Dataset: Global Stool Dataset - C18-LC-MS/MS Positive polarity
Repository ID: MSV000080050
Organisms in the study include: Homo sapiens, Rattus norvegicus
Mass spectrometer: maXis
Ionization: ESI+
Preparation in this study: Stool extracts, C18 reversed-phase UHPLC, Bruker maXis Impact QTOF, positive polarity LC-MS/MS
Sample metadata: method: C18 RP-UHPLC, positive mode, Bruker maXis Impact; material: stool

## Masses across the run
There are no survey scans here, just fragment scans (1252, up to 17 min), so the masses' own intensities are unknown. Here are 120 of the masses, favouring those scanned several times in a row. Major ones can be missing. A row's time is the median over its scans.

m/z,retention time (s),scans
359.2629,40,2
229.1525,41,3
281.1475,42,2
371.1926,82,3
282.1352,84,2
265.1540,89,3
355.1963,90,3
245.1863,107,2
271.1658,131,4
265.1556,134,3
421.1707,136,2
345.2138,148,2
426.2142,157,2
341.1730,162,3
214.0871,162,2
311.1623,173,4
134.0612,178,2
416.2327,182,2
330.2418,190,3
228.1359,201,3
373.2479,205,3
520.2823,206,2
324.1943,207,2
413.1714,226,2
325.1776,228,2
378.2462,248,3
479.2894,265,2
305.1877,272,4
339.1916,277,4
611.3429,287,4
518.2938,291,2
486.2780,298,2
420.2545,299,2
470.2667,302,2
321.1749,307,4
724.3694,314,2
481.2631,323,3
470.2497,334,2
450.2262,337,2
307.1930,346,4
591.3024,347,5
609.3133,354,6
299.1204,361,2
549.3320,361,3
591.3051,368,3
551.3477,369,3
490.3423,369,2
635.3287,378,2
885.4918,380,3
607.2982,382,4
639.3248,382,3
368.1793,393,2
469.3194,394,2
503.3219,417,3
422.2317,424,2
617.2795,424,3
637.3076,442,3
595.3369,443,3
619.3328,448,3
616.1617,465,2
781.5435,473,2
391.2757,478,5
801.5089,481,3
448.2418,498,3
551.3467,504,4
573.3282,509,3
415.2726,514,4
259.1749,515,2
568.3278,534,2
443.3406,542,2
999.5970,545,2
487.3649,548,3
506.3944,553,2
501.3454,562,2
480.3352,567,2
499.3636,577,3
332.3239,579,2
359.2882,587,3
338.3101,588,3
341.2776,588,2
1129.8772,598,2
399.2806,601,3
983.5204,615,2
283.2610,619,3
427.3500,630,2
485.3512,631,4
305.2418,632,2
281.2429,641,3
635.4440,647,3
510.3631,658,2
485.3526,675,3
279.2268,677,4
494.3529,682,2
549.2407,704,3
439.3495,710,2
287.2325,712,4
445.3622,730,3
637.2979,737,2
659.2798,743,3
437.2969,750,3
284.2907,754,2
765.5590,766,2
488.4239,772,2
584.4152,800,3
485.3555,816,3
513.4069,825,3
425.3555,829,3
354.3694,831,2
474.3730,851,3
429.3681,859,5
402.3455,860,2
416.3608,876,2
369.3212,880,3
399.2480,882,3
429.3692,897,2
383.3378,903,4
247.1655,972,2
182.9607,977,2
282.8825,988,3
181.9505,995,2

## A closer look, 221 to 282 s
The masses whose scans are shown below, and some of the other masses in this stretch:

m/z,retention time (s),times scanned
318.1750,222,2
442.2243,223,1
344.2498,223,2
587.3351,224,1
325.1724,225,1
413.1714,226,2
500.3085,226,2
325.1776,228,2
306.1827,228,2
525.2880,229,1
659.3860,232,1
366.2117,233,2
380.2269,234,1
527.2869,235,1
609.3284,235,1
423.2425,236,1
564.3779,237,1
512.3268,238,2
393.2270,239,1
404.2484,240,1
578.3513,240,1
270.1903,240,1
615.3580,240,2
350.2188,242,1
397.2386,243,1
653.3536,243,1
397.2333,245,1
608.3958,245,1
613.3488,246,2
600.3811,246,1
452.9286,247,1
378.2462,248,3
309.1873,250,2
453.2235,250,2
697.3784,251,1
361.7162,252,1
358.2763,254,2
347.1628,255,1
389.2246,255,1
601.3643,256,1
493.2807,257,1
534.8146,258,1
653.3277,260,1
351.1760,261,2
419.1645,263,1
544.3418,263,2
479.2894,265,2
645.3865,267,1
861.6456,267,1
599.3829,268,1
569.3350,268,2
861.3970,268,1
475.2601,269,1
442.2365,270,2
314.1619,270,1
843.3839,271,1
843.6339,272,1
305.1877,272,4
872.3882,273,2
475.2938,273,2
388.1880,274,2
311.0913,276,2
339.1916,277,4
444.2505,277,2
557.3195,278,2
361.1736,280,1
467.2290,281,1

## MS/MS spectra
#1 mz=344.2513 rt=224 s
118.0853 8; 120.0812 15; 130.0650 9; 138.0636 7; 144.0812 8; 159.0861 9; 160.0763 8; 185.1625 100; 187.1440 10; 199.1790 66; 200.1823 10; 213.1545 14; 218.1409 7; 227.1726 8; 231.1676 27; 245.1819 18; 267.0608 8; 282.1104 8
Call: Tentative composition C17H34N3O4+. This scan alone may not settle the call. Much of the strong signal is not assigned to this ion.

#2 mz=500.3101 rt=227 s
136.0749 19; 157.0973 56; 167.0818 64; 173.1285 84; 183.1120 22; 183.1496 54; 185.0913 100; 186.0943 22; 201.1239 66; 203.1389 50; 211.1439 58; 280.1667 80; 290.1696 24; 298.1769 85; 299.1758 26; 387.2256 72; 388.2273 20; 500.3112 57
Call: No formula scored well. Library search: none.

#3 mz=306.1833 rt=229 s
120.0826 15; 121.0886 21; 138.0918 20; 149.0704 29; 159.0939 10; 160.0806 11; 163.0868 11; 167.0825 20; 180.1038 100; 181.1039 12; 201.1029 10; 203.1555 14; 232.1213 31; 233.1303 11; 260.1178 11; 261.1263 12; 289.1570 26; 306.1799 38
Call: Tentative composition C16H24N3O3+. This scan alone may not settle the call.

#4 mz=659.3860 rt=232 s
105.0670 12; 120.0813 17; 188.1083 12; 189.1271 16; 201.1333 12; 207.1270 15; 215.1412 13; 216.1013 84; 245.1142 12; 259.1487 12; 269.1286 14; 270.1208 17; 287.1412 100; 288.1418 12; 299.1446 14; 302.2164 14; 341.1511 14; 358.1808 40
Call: Fragments with one fitting formula: 120.0813 C8H10N+. Possible markers: 120.0813 (phenylalanine immonium). No formula scored well. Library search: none.

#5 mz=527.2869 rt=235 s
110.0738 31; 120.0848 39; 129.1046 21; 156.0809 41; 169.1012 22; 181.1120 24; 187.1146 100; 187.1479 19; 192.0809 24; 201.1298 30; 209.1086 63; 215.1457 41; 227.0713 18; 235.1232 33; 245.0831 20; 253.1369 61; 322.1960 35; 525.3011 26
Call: Fragments with one fitting formula: 169.1012 C13H13+, 156.0809 C11H10N+. No formula scored well. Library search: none.

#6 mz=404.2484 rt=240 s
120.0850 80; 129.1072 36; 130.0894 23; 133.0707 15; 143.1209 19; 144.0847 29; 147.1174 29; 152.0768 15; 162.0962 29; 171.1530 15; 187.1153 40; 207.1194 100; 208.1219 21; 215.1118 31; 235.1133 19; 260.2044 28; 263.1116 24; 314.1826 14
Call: Fragments with one fitting formula: 147.1174 C11H15+. No formula scored well. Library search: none.

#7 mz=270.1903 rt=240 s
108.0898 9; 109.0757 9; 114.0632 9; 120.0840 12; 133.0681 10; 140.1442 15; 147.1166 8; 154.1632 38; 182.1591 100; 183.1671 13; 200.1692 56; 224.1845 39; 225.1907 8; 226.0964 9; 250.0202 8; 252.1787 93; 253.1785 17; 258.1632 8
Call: Mass differences fit H2O to 252.1787, CH2O2 to 224.1845. Fragments with one fitting formula: 140.1442 C9H18N+, 109.0757 C6H9N2+. No formula scored well. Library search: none.

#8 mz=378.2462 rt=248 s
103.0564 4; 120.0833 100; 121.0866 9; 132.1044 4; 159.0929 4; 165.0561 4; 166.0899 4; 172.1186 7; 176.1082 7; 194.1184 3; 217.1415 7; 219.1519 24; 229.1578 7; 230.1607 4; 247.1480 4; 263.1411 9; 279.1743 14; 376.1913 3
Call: Tentative composition C22H36NO2S+. This scan alone may not settle the call.
Peak formulas, by exact mass:
- 103.0564 C5H11S+
- 120.0833 C5H14NS+
- 166.0899 C6H16NO2S+
- 229.1578 C16H21O+
Ranked candidates for C22H35NO2S [M+H]+:
- 3-phenyl-2-(tridecanethioylamino)propanoic acid, CCCCCCCCCCCCC(=S)NC(Cc1ccccc1)C(=O)O, p=0.24
- something else, p=0.76

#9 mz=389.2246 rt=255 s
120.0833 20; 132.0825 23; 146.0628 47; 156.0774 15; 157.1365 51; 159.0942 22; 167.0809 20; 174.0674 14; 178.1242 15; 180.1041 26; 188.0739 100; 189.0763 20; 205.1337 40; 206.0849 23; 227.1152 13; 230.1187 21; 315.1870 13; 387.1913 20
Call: No formula scored well. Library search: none.

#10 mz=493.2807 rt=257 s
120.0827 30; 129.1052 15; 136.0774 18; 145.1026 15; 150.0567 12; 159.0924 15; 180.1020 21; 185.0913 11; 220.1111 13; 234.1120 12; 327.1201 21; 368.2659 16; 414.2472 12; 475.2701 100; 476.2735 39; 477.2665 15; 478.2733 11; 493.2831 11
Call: Mass differences fit H2O to 475.2701. No formula scored well. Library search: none.

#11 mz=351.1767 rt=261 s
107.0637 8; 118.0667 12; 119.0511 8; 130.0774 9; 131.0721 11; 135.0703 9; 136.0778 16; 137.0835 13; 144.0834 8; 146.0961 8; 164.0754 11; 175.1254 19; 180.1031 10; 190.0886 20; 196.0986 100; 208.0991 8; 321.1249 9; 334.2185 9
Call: Fragments with one fitting formula: 146.0961 C10H12N+. Tentative formulas, best first: C15H31N2O3S2+, score 0.10. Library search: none.

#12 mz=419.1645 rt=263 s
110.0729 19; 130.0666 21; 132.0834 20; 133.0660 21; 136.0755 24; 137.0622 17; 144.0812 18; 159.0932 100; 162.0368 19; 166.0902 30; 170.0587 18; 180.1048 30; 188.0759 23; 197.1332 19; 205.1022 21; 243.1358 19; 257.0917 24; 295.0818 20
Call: Fragments with one fitting formula: 144.0812 C10H10N+. No formula scored well. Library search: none.

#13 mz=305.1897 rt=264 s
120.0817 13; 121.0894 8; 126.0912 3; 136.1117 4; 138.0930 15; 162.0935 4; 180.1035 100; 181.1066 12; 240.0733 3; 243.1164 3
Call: Tentative formulas, best first: C14H29N2O3S+, score 0.11. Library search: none.

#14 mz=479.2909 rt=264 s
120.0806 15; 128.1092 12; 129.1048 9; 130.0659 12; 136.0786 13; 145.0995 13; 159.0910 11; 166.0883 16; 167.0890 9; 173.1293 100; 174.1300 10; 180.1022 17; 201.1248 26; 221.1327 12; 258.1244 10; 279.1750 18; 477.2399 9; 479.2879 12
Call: Fragments with one fitting formula: 159.0910 C10H11N2+, 130.0659 C9H8N+, 120.0806 C8H10N+. No formula scored well. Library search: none.

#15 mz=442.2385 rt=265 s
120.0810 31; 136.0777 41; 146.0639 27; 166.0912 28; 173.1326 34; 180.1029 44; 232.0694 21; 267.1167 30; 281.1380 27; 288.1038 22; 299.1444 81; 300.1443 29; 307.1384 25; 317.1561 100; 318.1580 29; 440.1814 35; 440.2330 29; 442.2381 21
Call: Fragments with one fitting formula: 173.1326 C13H17+, 120.0810 C8H10N+. Possible markers: 120.0810 (phenylalanine immonium). No formula scored well. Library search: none.

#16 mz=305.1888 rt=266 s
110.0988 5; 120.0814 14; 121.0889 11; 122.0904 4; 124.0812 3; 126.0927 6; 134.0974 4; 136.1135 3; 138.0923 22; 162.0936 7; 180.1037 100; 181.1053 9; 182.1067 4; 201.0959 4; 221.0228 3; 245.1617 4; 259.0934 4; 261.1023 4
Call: Fragments with one fitting formula: 138.0923 C8H12NO+, 120.0814 C8H10N+. Tentative formulas, best first: C14H29N2O3S+, score 0.15. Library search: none.

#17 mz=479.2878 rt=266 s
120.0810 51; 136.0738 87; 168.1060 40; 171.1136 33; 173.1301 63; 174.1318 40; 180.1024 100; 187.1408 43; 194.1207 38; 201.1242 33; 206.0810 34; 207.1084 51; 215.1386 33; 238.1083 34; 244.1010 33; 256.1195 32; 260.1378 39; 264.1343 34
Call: Tentative composition C24H39N4O6+. This scan alone may not settle the call.
Peak formulas, by exact mass:
- 120.0810 C8H10N+
- 171.1136 C8H15N2O2+
- 180.1024 C10H14NO2+
- 201.1242 C9H17N2O3+
- 206.0810 C11H12NO3+
- 207.1084 C6H15N4O4+
- 215.1386 C10H19N2O3+
- 238.1083 C12H16NO4+
- 260.1378 C14H18N3O2+
- 264.1343 C13H18N3O3+

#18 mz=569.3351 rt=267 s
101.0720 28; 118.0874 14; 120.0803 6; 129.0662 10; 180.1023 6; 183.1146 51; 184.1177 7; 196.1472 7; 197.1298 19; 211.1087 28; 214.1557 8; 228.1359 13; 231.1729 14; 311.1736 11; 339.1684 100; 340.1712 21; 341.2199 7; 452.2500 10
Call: Fragments with one fitting formula: 120.0803 C8H10N+, 101.0720 C4H9N2O+. No formula scored well. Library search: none.

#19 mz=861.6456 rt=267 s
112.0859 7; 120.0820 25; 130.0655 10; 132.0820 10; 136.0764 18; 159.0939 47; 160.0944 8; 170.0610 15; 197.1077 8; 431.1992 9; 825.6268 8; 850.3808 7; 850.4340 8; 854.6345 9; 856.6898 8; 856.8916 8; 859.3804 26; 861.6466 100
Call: Mass differences fit 2 H2O to 825.6268. Fragments with one fitting formula: 136.0764 C8H10NO+, 130.0655 C9H8N+. Possible markers: 136.0764 (tyrosine immonium), 130.0655 (indole methylene). No formula scored well. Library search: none.

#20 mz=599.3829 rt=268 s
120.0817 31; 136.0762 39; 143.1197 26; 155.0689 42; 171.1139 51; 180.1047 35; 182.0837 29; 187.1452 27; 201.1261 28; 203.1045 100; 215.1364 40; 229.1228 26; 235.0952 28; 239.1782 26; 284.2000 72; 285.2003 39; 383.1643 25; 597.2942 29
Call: Fragments with one fitting formula: 136.0762 C8H10NO+, 120.0817 C8H10N+. Possible markers: 136.0762 (tyrosine immonium), 120.0817 (phenylalanine immonium). No formula scored well. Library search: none.

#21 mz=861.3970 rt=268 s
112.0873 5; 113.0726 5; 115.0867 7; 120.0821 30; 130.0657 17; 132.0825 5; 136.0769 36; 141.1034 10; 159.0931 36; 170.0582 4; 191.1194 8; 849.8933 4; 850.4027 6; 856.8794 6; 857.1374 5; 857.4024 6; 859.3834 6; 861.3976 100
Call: Fragments with one fitting formula: 130.0657 C9H8N+, 115.0867 C5H11N2O+. Possible markers: 130.0657 (indole methylene). No formula scored well. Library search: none.

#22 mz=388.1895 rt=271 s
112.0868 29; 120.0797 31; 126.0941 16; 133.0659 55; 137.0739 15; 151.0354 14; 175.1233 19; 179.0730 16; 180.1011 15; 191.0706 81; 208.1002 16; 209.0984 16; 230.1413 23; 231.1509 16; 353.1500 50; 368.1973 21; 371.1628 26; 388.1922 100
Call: Mass differences fit NH3 to 371.1628, H2O + NH3 to 353.1500. Tentative formulas, best first: C17H30N3O5S+, score 0.75. Top candidate: [M+H]+ of C17H29N3O5S. If C17H30N3O5S+: assigned product ions: 371.1628 C17H27N2O5S+, 353.1500 C17H25N2O4S+, 231.1509 C11H23N2OS+, 209.0984 C12H17OS+, 208.1002 C8H18NO3S+, 191.0706 C11H11O3+, 180.1011 C10H14NO2+, 179.0730 C7H15O3S+, 175.1233 C11H15N2+, 151.0354 C3H7N2O5+, 137.0739 C4H13N2OS+, 120.0797 C8H10N+, 112.0868 C5H10N3+. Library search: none.

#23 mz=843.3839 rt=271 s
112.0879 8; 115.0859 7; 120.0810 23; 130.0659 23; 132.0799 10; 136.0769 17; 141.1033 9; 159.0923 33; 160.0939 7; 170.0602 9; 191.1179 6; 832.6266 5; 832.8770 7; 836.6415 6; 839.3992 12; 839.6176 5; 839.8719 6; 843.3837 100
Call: Fragments with one fitting formula: 130.0659 C9H8N+, 120.0810 C8H10N+, 115.0859 C5H11N2O+. Possible markers: 130.0659 (indole methylene), 120.0810 (phenylalanine immonium). No formula scored well. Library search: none.

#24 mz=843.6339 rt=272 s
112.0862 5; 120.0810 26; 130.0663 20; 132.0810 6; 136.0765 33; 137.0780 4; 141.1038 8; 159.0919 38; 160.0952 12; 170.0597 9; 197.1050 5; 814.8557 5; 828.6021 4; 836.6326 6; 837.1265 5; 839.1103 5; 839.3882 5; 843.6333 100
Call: Fragments with one fitting formula: 136.0765 C8H10NO+, 132.0810 C9H10N+, 120.0810 C8H10N+. Possible markers: 136.0765 (tyrosine immonium), 120.0810 (phenylalanine immonium). No formula scored well. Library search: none.

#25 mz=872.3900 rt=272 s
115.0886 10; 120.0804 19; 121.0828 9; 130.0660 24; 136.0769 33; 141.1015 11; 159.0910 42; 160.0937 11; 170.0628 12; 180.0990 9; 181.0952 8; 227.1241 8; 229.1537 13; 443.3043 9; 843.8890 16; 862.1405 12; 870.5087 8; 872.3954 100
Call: Fragments with one fitting formula: 159.0910 C10H11N2+, 130.0660 C9H8N+, 120.0804 C8H10N+. Possible markers: 159.0910 (tryptophan immonium), 130.0660 (indole methylene), 120.0804 (phenylalanine immonium). No formula scored well. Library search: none.

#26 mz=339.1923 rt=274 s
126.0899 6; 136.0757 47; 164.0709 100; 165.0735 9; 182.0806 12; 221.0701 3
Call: Tentative composition C17H27N2O5+. This ion alone may not settle the call.
Peak formulas, by exact mass:
- 126.0899 C7H12NO+
- 136.0757 C8H10NO+
- 164.0709 C9H10NO2+
- 182.0806 C9H12NO3+

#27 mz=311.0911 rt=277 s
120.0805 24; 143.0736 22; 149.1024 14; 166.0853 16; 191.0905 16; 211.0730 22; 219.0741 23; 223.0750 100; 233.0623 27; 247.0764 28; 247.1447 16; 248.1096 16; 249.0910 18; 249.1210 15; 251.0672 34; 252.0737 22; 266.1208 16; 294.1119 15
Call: Mass differences fit CH2O2 + H2O to 247.0764. Fragments with one fitting formula: 120.0805 C8H10N+. Possible markers: 120.0805 (phenylalanine immonium). No formula scored well. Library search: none.

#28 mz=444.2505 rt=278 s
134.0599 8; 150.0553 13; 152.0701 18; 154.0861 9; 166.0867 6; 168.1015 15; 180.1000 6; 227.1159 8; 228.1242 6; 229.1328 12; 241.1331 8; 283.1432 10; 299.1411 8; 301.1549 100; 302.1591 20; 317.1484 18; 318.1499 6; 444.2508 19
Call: Likely formula C24H33N3O5 ([M+H]+, ion C24H34N3O5+).
Peak formulas, by exact mass:
- 134.0599 C8H8NO+
- 150.0553 C8H8NO2+
- 152.0701 C8H10NO2+
- 154.0861 C8H12NO2+
- 166.0867 C9H12NO2+
- 168.1015 C9H14NO2+
- 180.1000 C10H14NO2+
- 227.1159 C14H15N2O+
- 228.1242 C11H18NO4+
- 229.1328 C14H17N2O+
- 241.1331 C15H17N2O+
- 283.1432 C17H19N2O2+
- 299.1411 C22H19O+
- 301.1549 C17H21N2O3+
- 317.1484 C17H21N2O4+
- 444.2508 C24H34N3O5+ (precursor)

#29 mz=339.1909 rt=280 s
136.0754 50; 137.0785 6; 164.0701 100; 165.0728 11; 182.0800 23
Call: Tentative composition C17H27N2O5+. This ion alone may not settle the call.
Peak formulas, by exact mass:
- 136.0754 C8H10NO+
- 164.0701 C9H10NO2+
- 182.0800 C9H12NO3+

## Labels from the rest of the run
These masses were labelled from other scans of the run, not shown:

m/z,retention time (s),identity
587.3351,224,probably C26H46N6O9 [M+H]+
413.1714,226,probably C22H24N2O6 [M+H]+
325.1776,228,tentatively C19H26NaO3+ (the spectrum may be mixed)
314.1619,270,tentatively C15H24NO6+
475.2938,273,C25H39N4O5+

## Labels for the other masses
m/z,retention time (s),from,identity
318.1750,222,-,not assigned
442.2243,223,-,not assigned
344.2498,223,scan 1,tentatively C17H34N3O4+ (the spectrum may be mixed)
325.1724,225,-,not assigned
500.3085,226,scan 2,not assigned
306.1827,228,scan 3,tentatively C16H24N3O3+
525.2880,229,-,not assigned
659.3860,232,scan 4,not assigned
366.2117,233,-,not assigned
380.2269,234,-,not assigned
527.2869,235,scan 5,not assigned
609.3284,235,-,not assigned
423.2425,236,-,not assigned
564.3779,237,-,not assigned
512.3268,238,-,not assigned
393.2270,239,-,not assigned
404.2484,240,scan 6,not assigned
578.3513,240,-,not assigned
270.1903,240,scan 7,not assigned
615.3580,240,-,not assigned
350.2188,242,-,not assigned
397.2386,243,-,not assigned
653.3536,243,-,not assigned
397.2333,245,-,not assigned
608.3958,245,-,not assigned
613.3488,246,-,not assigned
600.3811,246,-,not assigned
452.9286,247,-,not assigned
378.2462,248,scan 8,tentatively C22H36NO2S+
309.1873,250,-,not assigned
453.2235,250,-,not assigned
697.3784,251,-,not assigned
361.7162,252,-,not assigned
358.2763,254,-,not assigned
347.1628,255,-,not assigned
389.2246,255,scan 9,not assigned
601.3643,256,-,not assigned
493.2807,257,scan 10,not assigned
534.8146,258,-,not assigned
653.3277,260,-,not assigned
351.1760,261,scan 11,not assigned
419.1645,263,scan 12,not assigned
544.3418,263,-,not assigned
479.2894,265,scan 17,tentatively C24H39N4O6+
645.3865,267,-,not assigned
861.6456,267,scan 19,not assigned
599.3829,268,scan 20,not assigned
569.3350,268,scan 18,not assigned
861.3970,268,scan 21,not assigned
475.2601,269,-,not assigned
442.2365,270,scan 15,not assigned
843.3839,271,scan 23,not assigned
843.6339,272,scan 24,not assigned
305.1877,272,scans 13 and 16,not assigned
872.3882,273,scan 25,not assigned
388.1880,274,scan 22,not assigned
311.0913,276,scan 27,not assigned
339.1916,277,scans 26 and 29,tentatively C17H27N2O5+
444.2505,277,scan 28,probably C24H33N3O5 [M+H]+
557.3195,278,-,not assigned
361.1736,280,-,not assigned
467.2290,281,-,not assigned